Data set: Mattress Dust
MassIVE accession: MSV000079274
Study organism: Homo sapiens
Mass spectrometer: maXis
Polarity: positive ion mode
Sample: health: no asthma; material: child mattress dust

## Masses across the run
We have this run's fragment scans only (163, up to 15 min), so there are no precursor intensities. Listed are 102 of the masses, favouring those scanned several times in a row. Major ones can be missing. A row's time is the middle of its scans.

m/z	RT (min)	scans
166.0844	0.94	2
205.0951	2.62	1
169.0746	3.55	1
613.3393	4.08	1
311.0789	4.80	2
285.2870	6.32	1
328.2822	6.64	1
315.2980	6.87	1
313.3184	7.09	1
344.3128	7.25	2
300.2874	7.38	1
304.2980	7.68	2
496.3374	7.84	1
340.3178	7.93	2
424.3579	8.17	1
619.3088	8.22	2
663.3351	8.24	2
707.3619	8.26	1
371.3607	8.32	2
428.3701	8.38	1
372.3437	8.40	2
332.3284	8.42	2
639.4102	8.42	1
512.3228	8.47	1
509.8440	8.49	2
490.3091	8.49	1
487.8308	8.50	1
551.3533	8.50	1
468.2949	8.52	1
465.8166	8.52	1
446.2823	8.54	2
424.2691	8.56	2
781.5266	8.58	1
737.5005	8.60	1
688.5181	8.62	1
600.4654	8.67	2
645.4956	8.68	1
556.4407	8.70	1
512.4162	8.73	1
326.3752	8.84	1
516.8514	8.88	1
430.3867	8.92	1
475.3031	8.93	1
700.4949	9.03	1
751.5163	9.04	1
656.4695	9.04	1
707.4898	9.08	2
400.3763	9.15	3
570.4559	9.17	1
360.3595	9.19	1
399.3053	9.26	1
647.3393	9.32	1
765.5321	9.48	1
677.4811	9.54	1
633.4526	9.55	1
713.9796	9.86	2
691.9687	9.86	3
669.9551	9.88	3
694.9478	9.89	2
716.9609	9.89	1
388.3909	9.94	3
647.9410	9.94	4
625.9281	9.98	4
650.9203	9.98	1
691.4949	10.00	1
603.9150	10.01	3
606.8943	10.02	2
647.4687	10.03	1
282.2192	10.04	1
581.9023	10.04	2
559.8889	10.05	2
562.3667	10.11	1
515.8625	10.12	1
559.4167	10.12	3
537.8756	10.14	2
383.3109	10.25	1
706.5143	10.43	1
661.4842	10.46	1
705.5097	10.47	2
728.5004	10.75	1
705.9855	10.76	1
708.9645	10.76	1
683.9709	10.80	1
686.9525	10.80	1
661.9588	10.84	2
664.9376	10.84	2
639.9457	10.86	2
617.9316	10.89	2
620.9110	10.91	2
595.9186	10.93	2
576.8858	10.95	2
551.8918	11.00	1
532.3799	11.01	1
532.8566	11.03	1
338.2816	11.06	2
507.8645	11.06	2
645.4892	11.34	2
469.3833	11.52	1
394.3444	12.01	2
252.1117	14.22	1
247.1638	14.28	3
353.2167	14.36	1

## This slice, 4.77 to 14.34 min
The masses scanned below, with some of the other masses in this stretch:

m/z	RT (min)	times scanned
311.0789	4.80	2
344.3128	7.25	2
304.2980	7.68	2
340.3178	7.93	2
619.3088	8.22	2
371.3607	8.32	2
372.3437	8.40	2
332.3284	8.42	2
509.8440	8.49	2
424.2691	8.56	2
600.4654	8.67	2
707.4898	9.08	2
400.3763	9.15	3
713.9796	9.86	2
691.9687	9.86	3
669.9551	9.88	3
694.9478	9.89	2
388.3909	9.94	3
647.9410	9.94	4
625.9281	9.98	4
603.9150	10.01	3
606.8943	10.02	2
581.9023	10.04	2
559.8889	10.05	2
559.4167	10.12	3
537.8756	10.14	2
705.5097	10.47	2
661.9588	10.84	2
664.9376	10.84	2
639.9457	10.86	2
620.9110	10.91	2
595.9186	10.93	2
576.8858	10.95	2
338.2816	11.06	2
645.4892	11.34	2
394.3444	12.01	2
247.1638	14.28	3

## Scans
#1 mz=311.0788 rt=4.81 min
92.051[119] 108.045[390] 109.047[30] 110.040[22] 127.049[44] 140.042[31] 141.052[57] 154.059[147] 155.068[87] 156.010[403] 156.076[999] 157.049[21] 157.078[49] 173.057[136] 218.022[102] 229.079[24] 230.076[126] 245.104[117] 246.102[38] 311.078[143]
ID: [M+H]+ of C12H14N4O4S, probably Sulfadimethoxine, COc1cc(NS(=O)(=O)c2ccc(N)cc2)nc(OC)n1. Estimated probability 0.72. Class: Benzene and substituted derivatives. A better scan would help confirm this.
Possible structures for C12H14N4O4S [M+H]+ (probability):
Sulfadimethoxine, COc1cc(NS(=O)(=O)c2ccc(N)cc2)nc(OC)n1 (72%)
sulphamoprine, COc1cc(OC)nc(NS(=O)(=O)c2ccc(N)cc2)n1 (8%)
Sulfadoxine, COc1ncnc(NS(=O)(=O)c2ccc(N)cc2)c1OC (5%)
something else (15%)
Peak assignments:
311.078: C12H15N4O4S+ (precursor)
245.104: C12H13N4O2+ (H2O2S lost)
156.076: C6H10N3O2+
154.059: C6H8N3O2+
127.049: C5H7N2O2+
108.045: C6H6NO+

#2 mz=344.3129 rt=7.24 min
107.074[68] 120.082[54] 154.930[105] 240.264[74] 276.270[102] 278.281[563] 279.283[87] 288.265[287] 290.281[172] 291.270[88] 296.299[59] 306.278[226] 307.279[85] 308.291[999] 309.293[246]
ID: Likely formula C20H41NO3 ([M+H]+, ion C20H42NO3+). Estimated probability 0.98.
Peak assignments:
308.291: C20H38NO+ (2 H2O lost)
291.270: C20H35O+ (2 H2O + NH3 lost)
290.281: C20H36N+ (3 H2O lost)
278.281: C19H36N+
276.270: C19H34N+
120.082: C8H10N+

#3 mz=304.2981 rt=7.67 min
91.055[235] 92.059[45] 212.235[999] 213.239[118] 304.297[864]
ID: Benzododecinium, CCCCCCCCCCCC[N+](C)(C)Cc1ccccc1 or a close isomer (C21H38N, [M]+). Estimated probability 0.97. Class: Benzene and substituted derivatives.
Peak assignments:
304.297: C21H38N+ (precursor)
212.235: C14H30N+ (C7H8 lost)
91.055: C7H7+

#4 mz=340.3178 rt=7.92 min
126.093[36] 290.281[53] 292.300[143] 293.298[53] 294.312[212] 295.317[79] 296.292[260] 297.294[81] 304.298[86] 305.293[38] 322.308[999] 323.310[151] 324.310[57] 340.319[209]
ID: Best ion formula, uncertain: C21H42NO2+. Estimated probability 0.55.
Peak assignments:
340.319: C21H42NO2+ (precursor)
322.308: C21H40NO+ (H2O lost)
304.298: C21H38N+ (2 H2O lost)
296.292: C19H38NO+ (C2H4O lost)
294.312: C20H40N+ (CH2O2 lost)
292.300: C20H38N+ (CH4O2 lost)

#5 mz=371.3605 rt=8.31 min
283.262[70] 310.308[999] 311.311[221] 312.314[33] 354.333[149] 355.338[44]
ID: Likely formula C22H46N2O2 ([M+H]+, ion C22H47N2O2+). Estimated probability 0.99.
Peak assignments:
354.333: C22H44NO2+ (NH3 lost)
310.308: C20H40NO+ (C2H7NO lost)
283.262: C18H35O2+ (C4H12N2 lost)

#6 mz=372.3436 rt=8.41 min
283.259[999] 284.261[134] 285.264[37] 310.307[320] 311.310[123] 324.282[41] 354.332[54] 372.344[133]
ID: Best ion formula, uncertain: C22H46NO3+. A better scan would help confirm this. Much of the strong signal is not assigned to this ion.

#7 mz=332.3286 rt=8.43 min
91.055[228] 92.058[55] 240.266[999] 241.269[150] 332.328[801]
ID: The ion is C23H42N+. A better scan would help confirm this. Much of the strong signal is not assigned to this ion.

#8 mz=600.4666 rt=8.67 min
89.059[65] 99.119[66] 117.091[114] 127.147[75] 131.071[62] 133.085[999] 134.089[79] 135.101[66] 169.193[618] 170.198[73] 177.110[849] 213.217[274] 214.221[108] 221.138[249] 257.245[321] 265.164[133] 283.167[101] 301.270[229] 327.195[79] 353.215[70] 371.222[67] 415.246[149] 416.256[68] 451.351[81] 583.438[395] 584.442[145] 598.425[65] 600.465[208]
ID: Tentatively Polidocanol, CCCCCCCCCCCCOCCOCCOCCOCCOCCOCCOCCOCCOCCO or a related isomer (C30H62O10, [M+NH4]+). Estimated probability 0.58. Class: Organooxygen compounds.
Peak assignments:
600.465: C30H66NO10+ (precursor)
583.438: C30H63O10+ (NH3 lost)
283.167: C19H23O2+
265.164: C12H25O6+
257.245: C16H33O2+
221.138: C10H21O5+
135.101: C6H15O3+
131.071: C6H11O3+
127.147: C9H19+
117.091: C6H13O2+
89.059: C4H9O2+

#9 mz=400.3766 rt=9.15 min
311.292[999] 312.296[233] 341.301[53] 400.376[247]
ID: Tentatively 2-hydroxyethyl-dimethyl-(2-octadecanoyloxyethyl)azanium, CCCCCCCCCCCCCCCCCC(=O)OCC[N+](C)(C)CCO or a related isomer (C24H50NO3, [M]+). Estimated probability 0.59.
Peak assignments:
400.376: C24H50NO3+ (precursor)
341.301: C21H41O3+ (C3H9N lost)
311.292: C20H39O2+ (C4H11NO lost)

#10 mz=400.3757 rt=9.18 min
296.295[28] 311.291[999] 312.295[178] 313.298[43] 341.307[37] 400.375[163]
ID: Tentatively 2-hydroxyethyl-dimethyl-(2-octadecanoyloxyethyl)azanium, CCCCCCCCCCCCCCCCCC(=O)OCC[N+](C)(C)CCO or a related isomer (C24H50NO3, [M]+). Estimated probability 0.59.
Peak assignments:
400.375: C24H50NO3+ (precursor)
311.291: C20H39O2+ (C4H11NO lost)

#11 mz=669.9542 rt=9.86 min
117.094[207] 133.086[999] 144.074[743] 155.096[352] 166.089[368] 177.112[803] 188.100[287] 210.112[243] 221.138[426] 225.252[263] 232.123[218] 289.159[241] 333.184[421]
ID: Level 4: C19H15BrFN7O12 | [M+K]+.

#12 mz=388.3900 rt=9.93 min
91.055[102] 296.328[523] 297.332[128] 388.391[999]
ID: N-Benzyldimethylstearyl ammonium, CCCCCCCCCCCCCCCCCC[N+](C)(C)Cc1ccccc1 or a close isomer (C27H50N, [M]+). Estimated probability 0.94. Class: Benzene and substituted derivatives.
Peak assignments:
388.391: C27H50N+ (precursor)
296.328: C20H42N+ (C7H8 lost)
91.055: C7H7+

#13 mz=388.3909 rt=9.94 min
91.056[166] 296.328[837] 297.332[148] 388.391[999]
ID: N-Benzyldimethylstearyl ammonium, CCCCCCCCCCCCCCCCCC[N+](C)(C)Cc1ccccc1 or a close isomer (C27H50N, [M]+). Estimated probability 0.94. Class: Benzene and substituted derivatives.
Peak assignments:
388.391: C27H50N+ (precursor)
296.328: C20H42N+ (C7H8 lost)
91.056: C7H7+

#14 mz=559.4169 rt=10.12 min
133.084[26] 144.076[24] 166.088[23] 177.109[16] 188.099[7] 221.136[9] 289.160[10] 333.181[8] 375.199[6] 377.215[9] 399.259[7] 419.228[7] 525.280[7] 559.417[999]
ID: Best ion formula, uncertain: C29H60NaO8+. This ion alone may not settle the call.

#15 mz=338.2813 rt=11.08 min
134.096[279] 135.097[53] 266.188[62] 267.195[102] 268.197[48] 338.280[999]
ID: [M+H]+ of C24H35N, probably CC(C)(C)CC(C)(C)c1ccc(Nc2ccc(C(C)(C)C)cc2)cc1. Estimated probability 0.75. Class: Benzene and substituted derivatives.
Possible structures for C24H35N [M+H]+ (probability):
CC(C)(C)CC(C)(C)c1ccc(Nc2ccc(C(C)(C)C)cc2)cc1 (75%)
something else (25%)
Peak assignments:
266.188: C19H24N+ (C5H12 lost)
134.096: C9H12N+

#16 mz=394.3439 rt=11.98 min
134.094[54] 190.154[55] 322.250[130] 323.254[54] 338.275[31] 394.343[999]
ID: [M+H]+ of C28H43N; best candidate, uncertain: DODPA, CC(C)(C)CC(C)(C)c1ccc(Nc2ccc(C(C)(C)CC(C)(C)C)cc2)cc1.

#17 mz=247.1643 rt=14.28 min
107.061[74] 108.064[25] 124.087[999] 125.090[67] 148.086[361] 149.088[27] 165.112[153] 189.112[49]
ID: Best ion formula, uncertain: C12H19N6+. Estimated probability 0.74.
Peak assignments:
189.112: C10H13N4+ (C2H6N2 lost)
165.112: C8H13N4+ (C4H6N2 lost)
148.086: C8H10N3+ (C4H9N3 lost)
124.087: C6H10N3+
107.061: C6H7N2+

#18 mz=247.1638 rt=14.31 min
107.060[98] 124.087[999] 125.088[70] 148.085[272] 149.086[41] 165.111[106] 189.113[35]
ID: Best ion formula, uncertain: C12H19N6+. Estimated probability 0.74.
Peak assignments:
148.085: C8H10N3+ (C4H9N3 lost)
124.087: C6H10N3+
107.060: C6H7N2+

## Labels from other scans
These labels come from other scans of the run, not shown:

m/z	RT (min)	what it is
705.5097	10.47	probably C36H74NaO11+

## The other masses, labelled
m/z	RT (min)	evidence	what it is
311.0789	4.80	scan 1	likely Sulfadimethoxine, C12H14N4O4S [M+H]+, often an added standard
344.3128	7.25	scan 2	probably C20H41NO3 [M+H]+
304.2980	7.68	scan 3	Benzododecinium or an isomer, C21H38N [M]+, usually a lab contaminant
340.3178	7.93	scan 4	tentatively C21H42NO2+
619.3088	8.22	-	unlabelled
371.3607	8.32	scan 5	probably C22H46N2O2 [M+H]+
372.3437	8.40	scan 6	tentatively C22H46NO3+ (the spectrum may be mixed)
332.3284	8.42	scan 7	probably C23H42N+ (the spectrum may be mixed)
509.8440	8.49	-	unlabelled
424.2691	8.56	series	probably an ethoxylated polymer, one of a series with steps of C2H4O
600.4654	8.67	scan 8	tentatively Polidocanol or an isomer, C30H62O10 [M+NH4]+, usually a lab contaminant
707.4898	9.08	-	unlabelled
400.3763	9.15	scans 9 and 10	tentatively 2-hydroxyethyl-dimethyl-(2-octadecanoyloxyethyl)azanium or an isomer, C24H50NO3 [M]+, usually a lab contaminant
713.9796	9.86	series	probably an ethoxylated polymer, one of a series with steps of C2H4O
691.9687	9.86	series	probably an ethoxylated polymer, one of a series with steps of C2H4O
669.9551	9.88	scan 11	probably C19H15BrFN7O12 [M+K]+
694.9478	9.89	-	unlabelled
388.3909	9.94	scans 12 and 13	N-Benzyldimethylstearyl ammonium or an isomer, C27H50N [M]+, usually a lab contaminant
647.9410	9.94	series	probably an ethoxylated polymer, one of a series with steps of C2H4O
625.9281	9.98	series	probably an ethoxylated polymer, one of a series with steps of C2H4O
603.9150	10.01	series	probably an ethoxylated polymer, one of a series with steps of C2H4O
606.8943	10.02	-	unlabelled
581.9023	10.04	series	probably an ethoxylated polymer, one of a series with steps of C2H4O
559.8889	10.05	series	probably an ethoxylated polymer, one of a series with steps of C2H4O
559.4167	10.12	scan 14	tentatively C29H60NaO8+
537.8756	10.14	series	probably an ethoxylated polymer, one of a series with steps of C2H4O
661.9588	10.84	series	probably an ethoxylated polymer, one of a series with steps of C2H4O
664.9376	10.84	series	probably an ethoxylated polymer, one of a series with steps of C2H4O
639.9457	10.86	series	probably an ethoxylated polymer, one of a series with steps of C2H4O
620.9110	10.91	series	probably an ethoxylated polymer, one of a series with steps of C2H4O
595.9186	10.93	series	probably an ethoxylated polymer, one of a series with steps of C2H4O
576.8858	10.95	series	probably an ethoxylated polymer, one of a series with steps of C2H4O
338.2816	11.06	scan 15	likely CC(C)(C)CC(C)(C)c1ccc(Nc2ccc(C(C)(C)C)cc2)cc1, C24H35N [M+H]+, usually a lab contaminant
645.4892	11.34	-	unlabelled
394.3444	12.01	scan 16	tentatively DODPA, C28H43N [M+H]+, usually a lab contaminant
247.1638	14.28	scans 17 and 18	tentatively C12H19N6+